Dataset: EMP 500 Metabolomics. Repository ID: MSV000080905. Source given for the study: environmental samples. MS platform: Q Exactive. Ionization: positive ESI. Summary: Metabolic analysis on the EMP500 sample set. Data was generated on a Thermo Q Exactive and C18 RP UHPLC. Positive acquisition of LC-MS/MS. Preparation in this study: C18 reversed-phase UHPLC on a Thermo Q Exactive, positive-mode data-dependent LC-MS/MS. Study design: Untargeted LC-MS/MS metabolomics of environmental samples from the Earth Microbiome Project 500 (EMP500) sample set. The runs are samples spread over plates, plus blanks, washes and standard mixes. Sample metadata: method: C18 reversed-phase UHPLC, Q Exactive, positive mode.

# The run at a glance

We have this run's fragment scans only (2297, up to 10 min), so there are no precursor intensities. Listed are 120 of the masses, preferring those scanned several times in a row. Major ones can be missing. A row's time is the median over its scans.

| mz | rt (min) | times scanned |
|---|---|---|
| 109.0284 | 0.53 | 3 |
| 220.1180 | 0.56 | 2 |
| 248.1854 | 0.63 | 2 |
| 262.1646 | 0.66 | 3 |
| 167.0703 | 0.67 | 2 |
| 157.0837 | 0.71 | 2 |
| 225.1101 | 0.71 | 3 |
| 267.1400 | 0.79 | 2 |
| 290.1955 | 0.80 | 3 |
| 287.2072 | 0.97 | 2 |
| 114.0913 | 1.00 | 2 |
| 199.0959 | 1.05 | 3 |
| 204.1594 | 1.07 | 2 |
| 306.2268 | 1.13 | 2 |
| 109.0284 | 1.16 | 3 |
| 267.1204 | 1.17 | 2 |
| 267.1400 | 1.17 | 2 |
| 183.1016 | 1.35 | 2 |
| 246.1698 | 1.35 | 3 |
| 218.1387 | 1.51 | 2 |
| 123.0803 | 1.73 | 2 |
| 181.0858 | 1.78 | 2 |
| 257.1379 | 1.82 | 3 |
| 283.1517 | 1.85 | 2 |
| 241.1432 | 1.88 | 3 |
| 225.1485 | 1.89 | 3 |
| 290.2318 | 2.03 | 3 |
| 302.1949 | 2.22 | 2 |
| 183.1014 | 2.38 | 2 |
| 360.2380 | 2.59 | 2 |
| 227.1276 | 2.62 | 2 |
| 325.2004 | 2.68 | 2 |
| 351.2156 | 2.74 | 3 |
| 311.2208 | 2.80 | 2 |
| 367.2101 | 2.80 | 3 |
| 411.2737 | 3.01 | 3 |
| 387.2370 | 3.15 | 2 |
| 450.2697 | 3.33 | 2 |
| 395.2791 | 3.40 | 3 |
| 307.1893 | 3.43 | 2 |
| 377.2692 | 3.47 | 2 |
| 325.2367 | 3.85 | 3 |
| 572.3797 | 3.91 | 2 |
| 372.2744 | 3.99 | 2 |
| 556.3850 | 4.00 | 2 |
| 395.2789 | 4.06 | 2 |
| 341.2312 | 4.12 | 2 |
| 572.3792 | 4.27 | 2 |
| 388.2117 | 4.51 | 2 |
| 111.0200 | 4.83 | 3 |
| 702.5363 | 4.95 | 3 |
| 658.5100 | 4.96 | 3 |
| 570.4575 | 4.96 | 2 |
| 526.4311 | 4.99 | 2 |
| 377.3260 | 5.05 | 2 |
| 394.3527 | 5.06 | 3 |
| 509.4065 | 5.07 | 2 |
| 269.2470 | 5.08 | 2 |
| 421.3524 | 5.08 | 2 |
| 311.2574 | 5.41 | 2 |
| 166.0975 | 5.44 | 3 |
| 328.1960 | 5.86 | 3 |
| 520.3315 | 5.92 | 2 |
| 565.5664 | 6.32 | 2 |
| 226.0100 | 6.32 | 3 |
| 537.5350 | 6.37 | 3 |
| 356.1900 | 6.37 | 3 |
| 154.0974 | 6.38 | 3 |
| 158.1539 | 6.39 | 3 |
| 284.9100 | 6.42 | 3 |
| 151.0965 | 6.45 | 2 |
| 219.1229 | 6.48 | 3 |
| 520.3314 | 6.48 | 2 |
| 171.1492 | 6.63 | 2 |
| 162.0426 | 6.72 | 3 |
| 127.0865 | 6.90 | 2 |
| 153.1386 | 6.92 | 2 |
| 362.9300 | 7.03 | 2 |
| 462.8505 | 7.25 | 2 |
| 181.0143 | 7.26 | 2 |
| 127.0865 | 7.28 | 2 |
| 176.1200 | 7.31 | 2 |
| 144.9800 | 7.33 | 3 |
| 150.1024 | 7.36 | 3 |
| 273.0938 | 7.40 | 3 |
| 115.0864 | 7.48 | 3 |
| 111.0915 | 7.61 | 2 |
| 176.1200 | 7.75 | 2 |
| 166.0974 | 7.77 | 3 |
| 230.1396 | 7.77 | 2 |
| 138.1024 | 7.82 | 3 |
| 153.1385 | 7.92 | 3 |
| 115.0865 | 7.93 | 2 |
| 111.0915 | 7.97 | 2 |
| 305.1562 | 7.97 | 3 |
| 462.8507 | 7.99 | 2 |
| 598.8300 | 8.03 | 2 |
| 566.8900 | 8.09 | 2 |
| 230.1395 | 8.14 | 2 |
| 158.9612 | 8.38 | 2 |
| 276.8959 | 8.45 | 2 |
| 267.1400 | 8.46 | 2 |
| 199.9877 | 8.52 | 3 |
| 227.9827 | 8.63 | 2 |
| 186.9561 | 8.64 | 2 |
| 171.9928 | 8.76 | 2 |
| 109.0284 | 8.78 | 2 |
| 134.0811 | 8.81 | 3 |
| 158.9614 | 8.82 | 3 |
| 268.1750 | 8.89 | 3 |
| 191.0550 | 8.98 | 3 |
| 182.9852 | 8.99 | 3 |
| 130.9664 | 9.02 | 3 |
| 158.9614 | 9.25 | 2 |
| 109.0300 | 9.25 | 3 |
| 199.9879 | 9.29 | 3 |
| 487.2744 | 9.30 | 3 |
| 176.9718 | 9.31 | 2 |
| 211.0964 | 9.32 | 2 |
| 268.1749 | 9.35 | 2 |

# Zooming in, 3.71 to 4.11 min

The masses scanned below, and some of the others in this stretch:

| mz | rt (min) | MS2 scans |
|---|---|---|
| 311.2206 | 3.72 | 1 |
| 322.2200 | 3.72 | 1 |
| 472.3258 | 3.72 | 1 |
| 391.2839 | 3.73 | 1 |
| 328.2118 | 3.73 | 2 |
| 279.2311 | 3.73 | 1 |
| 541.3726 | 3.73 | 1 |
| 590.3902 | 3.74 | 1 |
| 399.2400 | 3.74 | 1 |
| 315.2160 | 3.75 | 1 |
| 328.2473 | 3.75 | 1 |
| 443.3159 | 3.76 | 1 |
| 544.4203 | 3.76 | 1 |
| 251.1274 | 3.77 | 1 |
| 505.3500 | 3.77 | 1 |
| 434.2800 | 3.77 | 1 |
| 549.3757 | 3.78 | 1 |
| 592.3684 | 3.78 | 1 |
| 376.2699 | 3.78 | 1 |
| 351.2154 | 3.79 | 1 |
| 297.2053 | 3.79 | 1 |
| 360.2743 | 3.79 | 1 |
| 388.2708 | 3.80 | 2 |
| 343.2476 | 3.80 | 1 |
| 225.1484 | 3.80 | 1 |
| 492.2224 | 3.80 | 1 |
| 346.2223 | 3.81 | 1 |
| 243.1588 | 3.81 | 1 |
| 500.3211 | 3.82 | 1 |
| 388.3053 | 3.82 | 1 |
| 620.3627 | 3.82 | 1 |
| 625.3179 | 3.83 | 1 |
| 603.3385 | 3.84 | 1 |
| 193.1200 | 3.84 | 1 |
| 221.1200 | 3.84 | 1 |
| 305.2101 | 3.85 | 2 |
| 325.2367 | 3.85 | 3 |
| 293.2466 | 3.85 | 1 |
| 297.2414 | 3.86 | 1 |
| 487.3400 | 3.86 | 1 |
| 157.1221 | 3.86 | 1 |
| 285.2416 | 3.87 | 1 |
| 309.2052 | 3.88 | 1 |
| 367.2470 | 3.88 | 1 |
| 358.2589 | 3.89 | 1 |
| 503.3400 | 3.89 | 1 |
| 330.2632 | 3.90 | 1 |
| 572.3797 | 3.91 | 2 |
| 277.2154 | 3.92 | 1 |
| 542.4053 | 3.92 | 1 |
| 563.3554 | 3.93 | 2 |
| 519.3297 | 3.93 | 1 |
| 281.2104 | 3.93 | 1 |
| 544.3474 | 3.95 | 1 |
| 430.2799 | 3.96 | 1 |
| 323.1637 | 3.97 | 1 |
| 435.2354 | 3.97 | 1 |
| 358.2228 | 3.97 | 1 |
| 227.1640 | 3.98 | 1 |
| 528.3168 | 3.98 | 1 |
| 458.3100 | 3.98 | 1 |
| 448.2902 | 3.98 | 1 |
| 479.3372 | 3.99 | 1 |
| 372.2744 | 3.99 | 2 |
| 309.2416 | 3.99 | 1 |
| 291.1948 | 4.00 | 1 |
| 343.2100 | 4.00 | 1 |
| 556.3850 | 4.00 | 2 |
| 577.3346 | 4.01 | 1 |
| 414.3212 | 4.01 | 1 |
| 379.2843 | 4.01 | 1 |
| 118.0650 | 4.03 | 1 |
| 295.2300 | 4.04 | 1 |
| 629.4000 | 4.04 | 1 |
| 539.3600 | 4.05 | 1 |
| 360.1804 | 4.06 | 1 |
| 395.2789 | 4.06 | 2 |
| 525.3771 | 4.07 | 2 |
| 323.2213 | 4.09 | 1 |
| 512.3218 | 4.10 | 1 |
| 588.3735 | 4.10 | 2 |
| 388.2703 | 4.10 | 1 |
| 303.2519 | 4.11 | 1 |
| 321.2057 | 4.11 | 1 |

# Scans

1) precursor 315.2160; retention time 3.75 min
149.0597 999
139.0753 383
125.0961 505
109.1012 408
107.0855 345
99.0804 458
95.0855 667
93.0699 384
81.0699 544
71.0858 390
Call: C17H31O5+; most likely C17H30O5 as [M+H]+. No structure assigned. (p = 0.79).
Peak formulas, by exact mass:
149.0597 = C9H9O2+
139.0753 = C8H11O2+
125.0961 = C8H13O+
109.1012 = C8H13+
107.0855 = C8H11+
99.0804 = C6H11O+
95.0855 = C7H11+
93.0699 = C7H9+
81.0699 = C6H9+
71.0858 = C5H11+

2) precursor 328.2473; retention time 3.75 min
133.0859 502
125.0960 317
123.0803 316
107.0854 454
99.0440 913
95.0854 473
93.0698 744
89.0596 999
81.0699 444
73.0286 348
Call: C18H34NO4+; most likely C18H30O4 as [M+NH4]+. No structure assigned. (p = 0.92).
Peak formulas, by exact mass:
125.0960 = C8H13O+
123.0803 = C8H11O+
107.0854 = C8H11+
99.0440 = C5H7O2+
95.0854 = C7H11+
93.0698 = C7H9+
81.0699 = C6H9+
73.0286 = C3H5O2+

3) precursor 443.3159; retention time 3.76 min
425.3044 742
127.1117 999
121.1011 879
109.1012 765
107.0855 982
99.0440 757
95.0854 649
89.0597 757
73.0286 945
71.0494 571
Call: Composition C28H43O4+; not identified further. (p = 1.00).
Peak formulas, by exact mass:
425.3044 = C28H41O3+ loss of H2O
127.1117 = C8H15O+
121.1011 = C9H13+
109.1012 = C8H13+
107.0855 = C8H11+
99.0440 = C5H7O2+
95.0854 = C7H11+
73.0286 = C3H5O2+
71.0494 = C4H7O+

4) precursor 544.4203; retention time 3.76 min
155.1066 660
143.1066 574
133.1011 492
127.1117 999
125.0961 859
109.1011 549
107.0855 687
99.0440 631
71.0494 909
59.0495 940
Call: C30H58NO7+; most likely C30H54O7 as [M+NH4]+. No structure assigned. (p = 0.98). Likely class: Prenol lipids.
Peak formulas, by exact mass:
155.1066 = C9H15O2+
143.1066 = C8H15O2+
133.1011 = C10H13+
127.1117 = C8H15O+
125.0961 = C8H13O+
109.1011 = C8H13+
107.0855 = C8H11+
99.0440 = C5H7O2+
71.0494 = C4H7O+
59.0495 = C3H7O+

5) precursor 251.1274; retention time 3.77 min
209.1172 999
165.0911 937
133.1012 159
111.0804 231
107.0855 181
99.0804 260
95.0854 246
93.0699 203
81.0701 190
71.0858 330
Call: Composition C14H19O4+; not identified further. (p = 0.99).
Chance of each structure for C14H18O4 [M+H]+:
C=C(C)C(=O)OC1CC2CC1(C)C1CC(=O)OC21 (0.07)
C=C(C)C(=O)OC1CC2(C)CC1C1CC(=O)OC12 (0.06)
C=C(C)C(=O)OC1C2CC3(C)C1OC(=O)C3C2C (0.04)
C=C(C)C(=O)OC1CC2(C)CC1C1C(=O)OCC12 (0.03)
C=C(C)C(=O)OC1C2OC3C1OC1(C)CCC2C31 (0.03)
something else (0.77)
Peak formulas, by exact mass:
209.1172 = C12H17O3+ loss of C2H2O
165.0911 = C10H13O2+ loss of C4H6O2
133.1012 = C10H13+
111.0804 = C7H11O+
107.0855 = C8H11+
99.0804 = C6H11O+
95.0854 = C7H11+
93.0699 = C7H9+
81.0701 = C6H9+
71.0858 = C5H11+

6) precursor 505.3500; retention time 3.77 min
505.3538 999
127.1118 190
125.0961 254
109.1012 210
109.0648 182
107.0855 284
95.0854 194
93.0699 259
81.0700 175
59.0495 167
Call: Best ion formula, uncertain: C30H49O6+. This ion alone may not settle the call. (p = 0.69).
Peak formulas, by exact mass:
505.3538 = C30H49O6+ (precursor)
127.1118 = C8H15O+
125.0961 = C8H13O+
109.1012 = C8H13+
109.0648 = C7H9O+
107.0855 = C8H11+
95.0854 = C7H11+
93.0699 = C7H9+
81.0700 = C6H9+
59.0495 = C3H7O+

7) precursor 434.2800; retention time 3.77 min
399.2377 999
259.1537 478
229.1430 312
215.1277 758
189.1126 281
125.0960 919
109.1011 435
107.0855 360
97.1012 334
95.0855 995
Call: Small ions: 125.0960 C8H13O+, 109.1011 C8H13+, 107.0855 C8H11+, 97.1012 C7H13+, 95.0855 C7H11+. Formula: undetermined. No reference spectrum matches.

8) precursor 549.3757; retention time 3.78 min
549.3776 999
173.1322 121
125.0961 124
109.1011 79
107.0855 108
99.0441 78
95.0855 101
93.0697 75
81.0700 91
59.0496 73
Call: Elutes with scan 4, and the two masses fit one molecule, C30H54O7, as [M+NH4]+ there and [M+Na]+ here. That would make the ion C30H54NaO7+.
Peak formulas, by exact mass:
549.3776 = C30H54NaO7+ (precursor)
173.1322 = C13H17+
125.0961 = C8H13O+
109.1011 = C8H13+
107.0855 = C8H11+
99.0441 = C5H7O2+
95.0855 = C7H11+
93.0697 = C7H9+
81.0700 = C6H9+
59.0496 = C3H7O+

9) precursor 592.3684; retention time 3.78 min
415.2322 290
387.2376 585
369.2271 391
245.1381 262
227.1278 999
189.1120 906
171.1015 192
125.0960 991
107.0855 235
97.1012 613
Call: C29H54NO11+; most likely C29H50O11 as [M+NH4]+. No structure assigned. (p = 1.00).
Peak formulas, by exact mass:
415.2322 = C21H35O8+
387.2376 = C20H35O7+
369.2271 = C20H33O6+
245.1381 = C12H21O5+
227.1278 = C12H19O4+
189.1120 = C9H17O4+
171.1015 = C9H15O3+
125.0960 = C8H13O+
107.0855 = C8H11+
97.1012 = C7H13+

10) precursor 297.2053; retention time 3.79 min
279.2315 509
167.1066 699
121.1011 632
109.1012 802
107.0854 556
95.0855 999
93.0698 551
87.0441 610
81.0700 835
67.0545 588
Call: Composition C17H29O4+; not identified further. (p = 0.98).
Peak formulas, by exact mass:
167.1066 = C10H15O2+
121.1011 = C9H13+
109.1012 = C8H13+
107.0854 = C8H11+
95.0855 = C7H11+
93.0698 = C7H9+
87.0441 = C4H7O2+
81.0700 = C6H9+
67.0545 = C5H7+

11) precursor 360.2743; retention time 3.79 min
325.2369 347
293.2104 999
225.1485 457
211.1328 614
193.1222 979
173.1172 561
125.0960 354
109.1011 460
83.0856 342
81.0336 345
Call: C19H38NO5+; most likely C19H34O5 as [M+NH4]+. No structure assigned. (p = 0.99). Likely class: Fatty Acyls.
Peak formulas, by exact mass:
325.2369 = C19H33O4+ loss of H2O + NH3
293.2104 = C18H29O3+
193.1222 = C12H17O2+
173.1172 = C9H17O3+
125.0960 = C8H13O+
109.1011 = C8H13+
83.0856 = C6H11+
81.0336 = C5H5O+

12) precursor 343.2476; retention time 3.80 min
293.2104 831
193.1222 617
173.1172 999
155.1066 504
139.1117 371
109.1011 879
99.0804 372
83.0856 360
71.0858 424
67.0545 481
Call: Appears at about the same time as scan 11, and the two masses fit one molecule, C19H34O5, as [M+NH4]+ there and [M+H]+ here. Tentatively the lipid FA 18:2;O3 methyl ester (C19H34O5, [M+H]+). (p = 0.51).
Peak formulas, by exact mass:
293.2104 = C18H29O3+
173.1172 = C9H17O3+
155.1066 = C9H15O2+
139.1117 = C9H15O+
109.1011 = C8H13+
99.0804 = C6H11O+
83.0856 = C6H11+
71.0858 = C5H11+
67.0545 = C5H7+

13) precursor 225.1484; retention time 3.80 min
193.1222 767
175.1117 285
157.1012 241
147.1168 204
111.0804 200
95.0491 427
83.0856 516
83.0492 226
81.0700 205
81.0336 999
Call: Composition C13H21O3+; not identified further. (p = 1.00).
Peak formulas, by exact mass:
193.1222 = C12H17O2+ loss of CH4O
175.1117 = C12H15O+
157.1012 = C12H13+
147.1168 = C11H15+ loss of C2H6O3
111.0804 = C7H11O+
95.0491 = C6H7O+
83.0856 = C6H11+
83.0492 = C5H7O+
81.0700 = C6H9+
81.0336 = C5H5O+

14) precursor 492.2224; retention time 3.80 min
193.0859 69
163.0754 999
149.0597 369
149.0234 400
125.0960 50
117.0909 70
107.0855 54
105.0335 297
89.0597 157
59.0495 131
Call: C25H34NO9+; most likely C25H30O9 as [M+NH4]+. No structure assigned. (p = 0.93). Likely class: Benzene and substituted derivatives.
Peak formulas, by exact mass:
193.0859 = C11H13O3+
163.0754 = C10H11O2+
149.0597 = C9H9O2+
149.0234 = C8H5O3+
125.0960 = C8H13O+
117.0909 = C6H13O2+
107.0855 = C8H11+
105.0335 = C7H5O+
89.0597 = C4H9O2+
59.0495 = C3H7O+

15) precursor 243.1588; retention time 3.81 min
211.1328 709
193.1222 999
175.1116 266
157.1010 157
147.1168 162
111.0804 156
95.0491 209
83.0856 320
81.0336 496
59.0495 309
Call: C13H23O4+; most likely C13H22O4 as [M+H]+. No structure assigned. (p = 0.94).
Peak formulas, by exact mass:
211.1328 = C12H19O3+ loss of CH4O
193.1222 = C12H17O2+
175.1116 = C12H15O+
157.1010 = C12H13+
147.1168 = C11H15+
111.0804 = C7H11O+
95.0491 = C6H7O+
83.0856 = C6H11+
81.0336 = C5H5O+
59.0495 = C3H7O+

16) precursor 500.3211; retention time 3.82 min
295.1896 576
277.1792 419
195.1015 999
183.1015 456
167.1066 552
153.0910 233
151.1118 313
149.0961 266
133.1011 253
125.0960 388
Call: C26H46NO8+; most likely C26H42O8 as [M+NH4]+. No structure assigned. (p = 0.95).
Peak formulas, by exact mass:
295.1896 = C17H27O4+
277.1792 = C17H25O3+
195.1015 = C11H15O3+
183.1015 = C10H15O3+
167.1066 = C10H15O2+
153.0910 = C9H13O2+
151.1118 = C10H15O+
149.0961 = C10H13O+
133.1011 = C10H13+
125.0960 = C8H13O+

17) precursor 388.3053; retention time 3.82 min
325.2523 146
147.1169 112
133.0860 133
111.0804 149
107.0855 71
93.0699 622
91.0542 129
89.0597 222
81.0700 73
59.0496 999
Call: C21H42NO5+; most likely C21H38O5 as [M+NH4]+. No structure assigned. (p = 0.91).
Peak formulas, by exact mass:
147.1169 = C11H15+
111.0804 = C7H11O+
107.0855 = C8H11+
93.0699 = C7H9+
91.0542 = C7H7+
81.0700 = C6H9+
59.0496 = C3H7O+

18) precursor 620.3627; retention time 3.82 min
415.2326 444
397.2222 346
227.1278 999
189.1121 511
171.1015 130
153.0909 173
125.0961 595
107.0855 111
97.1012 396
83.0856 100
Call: Best ion formula, uncertain: C30H54NO12+.
Peak formulas, by exact mass:
415.2326 = C21H35O8+
397.2222 = C21H33O7+
227.1278 = C12H19O4+
189.1121 = C9H17O4+
171.1015 = C9H15O3+
153.0909 = C9H13O2+
125.0961 = C8H13O+
107.0855 = C8H11+
97.1012 = C7H13+
83.0856 = C6H11+

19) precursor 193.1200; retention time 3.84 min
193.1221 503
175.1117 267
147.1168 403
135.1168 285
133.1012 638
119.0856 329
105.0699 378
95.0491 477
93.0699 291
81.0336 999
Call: Composition C12H17O2+; not identified further. (p = 0.92).
Peak formulas, by exact mass:
193.1221 = C12H17O2+ (precursor)
175.1117 = C12H15O+ loss of H2O
147.1168 = C11H15+ loss of CH2O2
135.1168 = C10H15+ loss of C2H2O2
133.1012 = C10H13+ loss of C2H4O2
119.0856 = C9H11+ loss of C3H6O2
105.0699 = C8H9+ loss of C4H8O2
95.0491 = C6H7O+ loss of C6H10O
93.0699 = C7H9+
81.0336 = C5H5O+

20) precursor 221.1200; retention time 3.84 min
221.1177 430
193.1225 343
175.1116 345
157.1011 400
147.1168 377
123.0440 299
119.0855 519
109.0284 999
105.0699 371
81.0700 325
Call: Composition C13H17O3+; not identified further. (p = 0.92).
Peak formulas, by exact mass:
221.1177 = C13H17O3+ (precursor)
193.1225 = C12H17O2+ loss of CO
175.1116 = C12H15O+ loss of CH2O2
157.1011 = C12H13+ loss of CH2O2 + H2O
147.1168 = C11H15+ loss of C2H2O3
123.0440 = C7H7O2+ loss of C6H10O
119.0855 = C9H11+
109.0284 = C6H5O2+
105.0699 = C8H9+
81.0700 = C6H9+

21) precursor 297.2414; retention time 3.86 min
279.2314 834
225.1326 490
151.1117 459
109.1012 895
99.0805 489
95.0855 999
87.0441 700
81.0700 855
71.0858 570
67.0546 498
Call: Composition C18H33O3+; not identified further. (p = 1.00).
Peak formulas, by exact mass:
279.2314 = C18H31O2+ loss of H2O
151.1117 = C10H15O+
109.1012 = C8H13+
99.0805 = C6H11O+
95.0855 = C7H11+
87.0441 = C4H7O2+
81.0700 = C6H9+
71.0858 = C5H11+
67.0546 = C5H7+

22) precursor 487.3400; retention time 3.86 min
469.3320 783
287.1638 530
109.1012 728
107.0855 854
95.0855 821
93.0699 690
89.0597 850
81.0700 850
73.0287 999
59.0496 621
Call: Composition C30H47O5+; not identified further. (p = 0.99).
Peak formulas, by exact mass:
469.3320 = C30H45O4+ loss of H2O
287.1638 = C18H23O3+
109.1012 = C8H13+
107.0855 = C8H11+
95.0855 = C7H11+
93.0699 = C7H9+
81.0700 = C6H9+
73.0287 = C3H5O2+
59.0496 = C3H7O+

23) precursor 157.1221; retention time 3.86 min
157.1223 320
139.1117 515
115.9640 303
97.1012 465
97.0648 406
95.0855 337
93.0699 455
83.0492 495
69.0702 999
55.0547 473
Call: Composition C9H17O2+; not identified further. (p = 1.00). Likely class: Lactones.
Peak formulas, by exact mass:
157.1223 = C9H17O2+ (precursor)
139.1117 = C9H15O+ loss of H2O
97.1012 = C7H13+ loss of C2H4O2
97.0648 = C6H9O+ loss of C3H8O
95.0855 = C7H11+ loss of C2H6O2
93.0699 = C7H9+
83.0492 = C5H7O+ loss of C4H10O
69.0702 = C5H9+ loss of C4H8O2
55.0547 = C4H7+

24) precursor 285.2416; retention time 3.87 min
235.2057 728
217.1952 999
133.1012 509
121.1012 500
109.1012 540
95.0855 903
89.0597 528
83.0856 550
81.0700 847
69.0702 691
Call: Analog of Methyl 12-hydroxyoctadecanoate (CCCCCCC(O)CCCCCCCCCCC(=O)OC); mass difference -30.0470, -C2H6. That gives C17H32O3 ([M+H]+). The link is tentative.
Peak formulas, by exact mass:
235.2057 = C16H27O+
217.1952 = C16H25+
133.1012 = C10H13+
121.1012 = C9H13+
109.1012 = C8H13+
95.0855 = C7H11+
83.0856 = C6H11+
81.0700 = C6H9+
69.0702 = C5H9+

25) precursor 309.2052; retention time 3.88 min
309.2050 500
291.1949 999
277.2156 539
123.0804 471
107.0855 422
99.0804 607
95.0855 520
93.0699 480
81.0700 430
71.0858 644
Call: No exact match. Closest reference: FA 18:3;O ([M+H]+ 295.2268), shifted by +13.9793 (+O -H2). Likely C18H28O4, observed as [M+H]+. Suggests CH2 oxidized to a carbonyl. The scaffold is a hypothesis.
Peak formulas, by exact mass:
309.2050 = C18H29O4+ (precursor)
291.1949 = C18H27O3+ loss of H2O
123.0804 = C8H11O+
107.0855 = C8H11+
99.0804 = C6H11O+
95.0855 = C7H11+
93.0699 = C7H9+
81.0700 = C6H9+
71.0858 = C5H11+

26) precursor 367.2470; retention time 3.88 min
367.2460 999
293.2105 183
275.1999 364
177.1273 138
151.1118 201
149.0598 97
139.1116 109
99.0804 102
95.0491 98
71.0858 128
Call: Best ion formula, uncertain: C21H35O5+. (p = 0.85).
Peak formulas, by exact mass:
367.2460 = C21H35O5+ (precursor)
293.2105 = C18H29O3+ loss of C3H6O2
275.1999 = C18H27O2+ loss of C3H8O3
177.1273 = C12H17O+
151.1118 = C10H15O+
149.0598 = C9H9O2+
139.1116 = C9H15O+
99.0804 = C6H11O+
95.0491 = C6H7O+
71.0858 = C5H11+

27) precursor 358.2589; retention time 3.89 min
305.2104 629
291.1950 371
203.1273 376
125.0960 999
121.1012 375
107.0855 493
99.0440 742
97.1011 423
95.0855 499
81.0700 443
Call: Composition C19H36NO5+; not identified further. (p = 1.00). Likely class: Fatty Acyls.
Peak formulas, by exact mass:
305.2104 = C19H29O3+ loss of 2 H2O + NH3
291.1950 = C18H27O3+
203.1273 = C10H19O4+
125.0960 = C8H13O+
121.1012 = C9H13+
107.0855 = C8H11+
99.0440 = C5H7O2+
97.1011 = C7H13+
95.0855 = C7H11+
81.0700 = C6H9+

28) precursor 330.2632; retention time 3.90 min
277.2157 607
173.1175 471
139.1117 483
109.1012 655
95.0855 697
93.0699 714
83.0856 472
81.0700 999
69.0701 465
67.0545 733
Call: Composition C18H36NO4+; not identified further. (p = 1.00).
Peak formulas, by exact mass:
277.2157 = C18H29O2+ loss of 2 H2O + NH3
173.1175 = C9H17O3+
139.1117 = C9H15O+
109.1012 = C8H13+
95.0855 = C7H11+
93.0699 = C7H9+
83.0856 = C6H11+
81.0700 = C6H9+
69.0701 = C5H9+
67.0545 = C5H7+

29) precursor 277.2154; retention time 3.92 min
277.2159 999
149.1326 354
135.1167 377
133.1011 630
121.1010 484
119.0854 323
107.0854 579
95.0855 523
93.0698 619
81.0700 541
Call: Composition C18H29O2+; not identified further. (p = 1.00).
Peak formulas, by exact mass:
277.2159 = C18H29O2+ (precursor)
149.1326 = C11H17+
135.1167 = C10H15+
133.1011 = C10H13+
121.1010 = C9H13+
119.0854 = C9H11+
107.0854 = C8H11+
95.0855 = C7H11+
93.0698 = C7H9+
81.0700 = C6H9+

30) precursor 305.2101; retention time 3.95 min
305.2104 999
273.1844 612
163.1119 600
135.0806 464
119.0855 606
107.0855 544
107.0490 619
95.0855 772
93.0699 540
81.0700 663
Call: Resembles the [M+H-H2O]+ spectrum of FA 18:3;O2 (m/z 293.2111); the precursor differs by +C. Ion formula C19H29O3+. The formula is firmer than the structure.
Peak formulas, by exact mass:
305.2104 = C19H29O3+ (precursor)
163.1119 = C11H15O+
135.0806 = C9H11O+
119.0855 = C9H11+
107.0855 = C8H11+
107.0490 = C7H7O+
95.0855 = C7H11+
93.0699 = C7H9+
81.0700 = C6H9+

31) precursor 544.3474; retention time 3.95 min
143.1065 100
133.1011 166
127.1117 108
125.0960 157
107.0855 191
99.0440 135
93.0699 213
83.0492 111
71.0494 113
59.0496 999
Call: C28H50NO9+; most likely C28H46O9 as [M+NH4]+. No structure assigned. (p = 0.81).
Peak formulas, by exact mass:
143.1065 = C8H15O2+
133.1011 = C10H13+
127.1117 = C8H15O+
125.0960 = C8H13O+
107.0855 = C8H11+
99.0440 = C5H7O2+
93.0699 = C7H9+
83.0492 = C5H7O+
71.0494 = C4H7O+
59.0496 = C3H7O+

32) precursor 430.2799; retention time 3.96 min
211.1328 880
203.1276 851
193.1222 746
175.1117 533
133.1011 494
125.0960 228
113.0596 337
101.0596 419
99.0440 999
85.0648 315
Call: C22H40NO7+; most likely C22H36O7 as [M+NH4]+. No structure assigned. (p = 0.95).
Peak formulas, by exact mass:
211.1328 = C12H19O3+
203.1276 = C10H19O4+
193.1222 = C12H17O2+
175.1117 = C12H15O+
133.1011 = C10H13+
125.0960 = C8H13O+
113.0596 = C6H9O2+
101.0596 = C5H9O2+
99.0440 = C5H7O2+
85.0648 = C5H9O+

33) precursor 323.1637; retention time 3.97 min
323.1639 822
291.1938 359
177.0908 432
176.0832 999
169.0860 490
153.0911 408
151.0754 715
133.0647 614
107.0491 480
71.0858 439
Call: The ion is best explained as C21H23O3+.
Peak formulas, by exact mass:
323.1639 = C21H23O3+ (precursor)
177.0908 = C11H13O2+
176.0832 = C11H12O2+•
169.0860 = C9H13O3+
153.0911 = C9H13O2+
151.0754 = C9H11O2+
133.0647 = C9H9O+
107.0491 = C7H7O+
71.0858 = C5H11+

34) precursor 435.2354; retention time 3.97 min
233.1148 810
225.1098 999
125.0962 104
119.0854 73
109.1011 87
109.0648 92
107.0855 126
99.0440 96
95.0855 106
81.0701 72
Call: Comes out with scan 32, and the two masses fit one molecule, C22H36O7, as [M+NH4]+ there and [M+Na]+ here. So this ion is probably C22H36NaO7+.
Peak formulas, by exact mass:
233.1148 = C12H18NaO3+
225.1098 = C10H18NaO4+
125.0962 = C8H13O+
119.0854 = C9H11+
109.1011 = C8H13+
109.0648 = C7H9O+
107.0855 = C8H11+
99.0440 = C5H7O2+
95.0855 = C7H11+
81.0701 = C6H9+

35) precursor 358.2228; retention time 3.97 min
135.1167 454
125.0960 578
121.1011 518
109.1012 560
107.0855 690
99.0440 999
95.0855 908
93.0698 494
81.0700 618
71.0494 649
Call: C18H32NO6+; most likely C18H28O6 as [M+NH4]+. No structure assigned. (p = 0.92).
Peak formulas, by exact mass:
135.1167 = C10H15+
125.0960 = C8H13O+
121.1011 = C9H13+
109.1012 = C8H13+
107.0855 = C8H11+
99.0440 = C5H7O2+
95.0855 = C7H11+
93.0698 = C7H9+
81.0700 = C6H9+
71.0494 = C4H7O+

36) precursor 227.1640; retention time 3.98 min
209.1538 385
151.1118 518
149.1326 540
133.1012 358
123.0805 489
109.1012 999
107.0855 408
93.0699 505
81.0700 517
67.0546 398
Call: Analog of FA 18:3;O; mass difference -68.0626, -C5H8. Ion C13H23O3+, neutral C13H22O3. The link is tentative.
Peak formulas, by exact mass:
209.1538 = C13H21O2+ loss of H2O
151.1118 = C10H15O+ loss of C3H8O2
149.1326 = C11H17+ loss of C2H6O3
133.1012 = C10H13+
123.0805 = C8H11O+
109.1012 = C8H13+
107.0855 = C8H11+
93.0699 = C7H9+
81.0700 = C6H9+
67.0546 = C5H7+

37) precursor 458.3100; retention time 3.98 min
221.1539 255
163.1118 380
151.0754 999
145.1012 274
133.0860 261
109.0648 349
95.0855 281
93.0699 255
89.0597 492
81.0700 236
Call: C24H44NO7+; most likely C24H40O7 as [M+NH4]+. No structure assigned. (p = 0.96).
Peak formulas, by exact mass:
221.1539 = C14H21O2+
163.1118 = C11H15O+
151.0754 = C9H11O2+
145.1012 = C11H13+
109.0648 = C7H9O+
95.0855 = C7H11+
93.0699 = C7H9+
81.0700 = C6H9+

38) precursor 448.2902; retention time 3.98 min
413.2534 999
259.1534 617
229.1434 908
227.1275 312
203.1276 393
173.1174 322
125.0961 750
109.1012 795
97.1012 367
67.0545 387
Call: C22H42NO8+; most likely C22H38O8 as [M+NH4]+. No structure assigned. (p = 0.99).
Peak formulas, by exact mass:
413.2534 = C22H37O7+ loss of H2O + NH3
259.1534 = C13H23O5+
229.1434 = C12H21O4+
227.1275 = C12H19O4+
203.1276 = C10H19O4+
173.1174 = C9H17O3+
125.0961 = C8H13O+
109.1012 = C8H13+
97.1012 = C7H13+
67.0545 = C5H7+

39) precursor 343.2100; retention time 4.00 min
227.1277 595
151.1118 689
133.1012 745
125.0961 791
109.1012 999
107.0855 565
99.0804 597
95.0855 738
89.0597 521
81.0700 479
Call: C18H31O6+; most likely C18H30O6 as [M+H]+. No structure assigned. (p = 0.91).
Peak formulas, by exact mass:
227.1277 = C12H19O4+
151.1118 = C10H15O+
133.1012 = C10H13+
125.0961 = C8H13O+
109.1012 = C8H13+
107.0855 = C8H11+
99.0804 = C6H11O+
95.0855 = C7H11+
89.0597 = C4H9O2+
81.0700 = C6H9+

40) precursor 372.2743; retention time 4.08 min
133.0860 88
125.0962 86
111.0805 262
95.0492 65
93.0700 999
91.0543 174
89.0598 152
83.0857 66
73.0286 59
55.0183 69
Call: Best ion formula, uncertain: C20H38NO5+. (p = 0.86).
Peak formulas, by exact mass:
125.0962 = C8H13O+
111.0805 = C7H11O+
95.0492 = C6H7O+
93.0700 = C7H9+
91.0543 = C7H7+
83.0857 = C6H11+
73.0286 = C3H5O2+
55.0183 = C3H3O+

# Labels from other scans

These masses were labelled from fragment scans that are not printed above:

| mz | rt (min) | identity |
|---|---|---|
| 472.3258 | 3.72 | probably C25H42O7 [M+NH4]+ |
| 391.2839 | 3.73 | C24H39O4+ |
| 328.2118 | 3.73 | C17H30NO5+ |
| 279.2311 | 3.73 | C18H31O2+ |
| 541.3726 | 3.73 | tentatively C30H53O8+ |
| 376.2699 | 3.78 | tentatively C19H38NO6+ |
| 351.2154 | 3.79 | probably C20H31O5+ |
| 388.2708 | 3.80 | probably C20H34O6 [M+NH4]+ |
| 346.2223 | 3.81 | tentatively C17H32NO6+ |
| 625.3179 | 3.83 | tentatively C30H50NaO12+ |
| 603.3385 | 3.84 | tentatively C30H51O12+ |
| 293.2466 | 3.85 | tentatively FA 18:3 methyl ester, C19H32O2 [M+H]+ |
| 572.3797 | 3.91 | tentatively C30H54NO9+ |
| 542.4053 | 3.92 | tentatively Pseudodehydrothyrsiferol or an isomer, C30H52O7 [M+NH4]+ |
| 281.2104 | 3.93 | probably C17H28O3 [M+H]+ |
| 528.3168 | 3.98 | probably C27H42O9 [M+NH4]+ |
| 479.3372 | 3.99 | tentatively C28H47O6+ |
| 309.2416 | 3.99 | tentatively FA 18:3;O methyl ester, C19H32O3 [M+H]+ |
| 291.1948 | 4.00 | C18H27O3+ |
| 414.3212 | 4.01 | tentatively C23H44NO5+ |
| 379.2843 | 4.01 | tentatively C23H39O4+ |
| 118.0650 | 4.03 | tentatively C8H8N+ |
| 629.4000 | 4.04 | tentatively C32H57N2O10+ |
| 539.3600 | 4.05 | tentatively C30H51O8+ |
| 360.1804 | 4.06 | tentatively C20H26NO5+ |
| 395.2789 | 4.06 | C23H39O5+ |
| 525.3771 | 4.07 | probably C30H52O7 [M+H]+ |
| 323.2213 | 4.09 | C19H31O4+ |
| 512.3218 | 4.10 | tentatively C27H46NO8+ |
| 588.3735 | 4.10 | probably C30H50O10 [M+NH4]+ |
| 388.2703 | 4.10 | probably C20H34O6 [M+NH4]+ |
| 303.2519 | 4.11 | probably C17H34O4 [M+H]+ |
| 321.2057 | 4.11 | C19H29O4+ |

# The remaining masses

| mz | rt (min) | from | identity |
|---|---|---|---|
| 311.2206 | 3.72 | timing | probably [M+H]+ of the molecule that gives 328.2473 (C18H30O4) |
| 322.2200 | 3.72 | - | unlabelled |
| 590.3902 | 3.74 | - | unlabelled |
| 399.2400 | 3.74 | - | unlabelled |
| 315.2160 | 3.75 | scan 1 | probably C17H30O5 [M+H]+ |
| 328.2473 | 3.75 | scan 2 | probably C18H30O4 [M+NH4]+ |
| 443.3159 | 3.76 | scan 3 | C28H43O4+ |
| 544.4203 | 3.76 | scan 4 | probably C30H54O7 [M+NH4]+ |
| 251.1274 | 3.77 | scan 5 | C14H19O4+ |
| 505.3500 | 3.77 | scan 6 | tentatively C30H49O6+ |
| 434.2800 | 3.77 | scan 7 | unlabelled |
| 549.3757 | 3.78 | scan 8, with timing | probably [M+Na]+ of the molecule that gives 544.4203 (C30H54O7) |
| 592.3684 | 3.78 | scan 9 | probably C29H50O11 [M+NH4]+ |
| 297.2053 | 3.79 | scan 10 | C17H29O4+ |
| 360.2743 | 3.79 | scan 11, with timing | probably [M+NH4]+ of the molecule that gives 343.2476 (tentatively FA 18:2;O3 methyl ester) |
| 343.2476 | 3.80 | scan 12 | tentatively FA 18:2;O3 methyl ester, C19H34O5 [M+H]+ |
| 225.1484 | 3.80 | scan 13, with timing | probably [M+H-H2O]+ of the molecule that gives 243.1588 (C13H22O4) |
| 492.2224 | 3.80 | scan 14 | probably C25H30O9 [M+NH4]+ |
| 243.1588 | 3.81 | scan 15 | probably C13H22O4 [M+H]+ |
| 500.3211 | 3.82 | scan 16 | probably C26H42O8 [M+NH4]+ |
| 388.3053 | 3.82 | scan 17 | probably C21H38O5 [M+NH4]+ |
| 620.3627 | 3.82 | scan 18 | tentatively C30H54NO12+ |
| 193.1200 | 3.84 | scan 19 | C12H17O2+ |
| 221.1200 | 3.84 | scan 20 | C13H17O3+ |
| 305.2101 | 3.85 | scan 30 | C19H29O3+ |
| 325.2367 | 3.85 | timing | probably [M+H-H2O]+ of the molecule that gives 343.2476 (tentatively FA 18:2;O3 methyl ester) |
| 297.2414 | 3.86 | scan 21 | C18H33O3+ |
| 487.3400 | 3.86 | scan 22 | C30H47O5+ |
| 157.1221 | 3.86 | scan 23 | C9H17O2+ |
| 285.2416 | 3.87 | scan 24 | probably C17H32O3 [M+H]+ |
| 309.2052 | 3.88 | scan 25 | probably C18H28O4 [M+H]+ |
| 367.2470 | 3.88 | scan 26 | tentatively C21H35O5+ |
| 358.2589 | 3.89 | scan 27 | C19H36NO5+ |
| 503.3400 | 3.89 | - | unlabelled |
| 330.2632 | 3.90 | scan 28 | C18H36NO4+ |
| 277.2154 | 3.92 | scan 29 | C18H29O2+ |
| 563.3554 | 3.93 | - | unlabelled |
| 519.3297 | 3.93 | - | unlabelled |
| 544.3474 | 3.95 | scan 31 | probably C28H46O9 [M+NH4]+ |
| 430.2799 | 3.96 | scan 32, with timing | probably [M+NH4]+ of the molecule that gives 435.2354 (C22H36O7) |
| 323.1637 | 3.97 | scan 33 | C21H23O3+ |
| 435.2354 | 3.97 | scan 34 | probably C22H36O7 [M+Na]+ |
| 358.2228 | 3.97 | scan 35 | probably C18H28O6 [M+NH4]+ |
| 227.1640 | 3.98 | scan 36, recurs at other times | C13H23O3+ (perhaps background, or a peak's tail) |
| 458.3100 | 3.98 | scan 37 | probably C24H40O7 [M+NH4]+ |
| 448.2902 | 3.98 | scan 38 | probably C22H38O8 [M+NH4]+ |
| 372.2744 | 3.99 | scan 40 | tentatively C20H38NO5+ |
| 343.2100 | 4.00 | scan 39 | probably C18H30O6 [M+H]+ |
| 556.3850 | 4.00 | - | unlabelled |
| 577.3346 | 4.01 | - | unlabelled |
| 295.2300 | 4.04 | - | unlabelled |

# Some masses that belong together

- At 3.75 min, 2 masses probably come from one molecule, C18H30O4: 328.2473 [M+NH4]+ and 311.2206 [M+H]+.
- At 3.76 min, 2 masses probably come from one molecule, C30H54O7: 544.4203 [M+NH4]+ and 549.3757 [M+Na]+.
- At 3.80 min, 3 masses probably come from one molecule, tentatively FA 18:2;O3 methyl ester (C19H34O5): 343.2476 [M+H]+, 360.2743 [M+NH4]+ and 325.2367 [M+H-H2O]+.
- At 3.81 min, 2 masses probably come from one molecule, C13H22O4: 243.1588 [M+H]+ and 225.1484 [M+H-H2O]+.
- At 3.97 min, 2 masses probably come from one molecule, C22H36O7: 435.2354 [M+Na]+ and 430.2799 [M+NH4]+.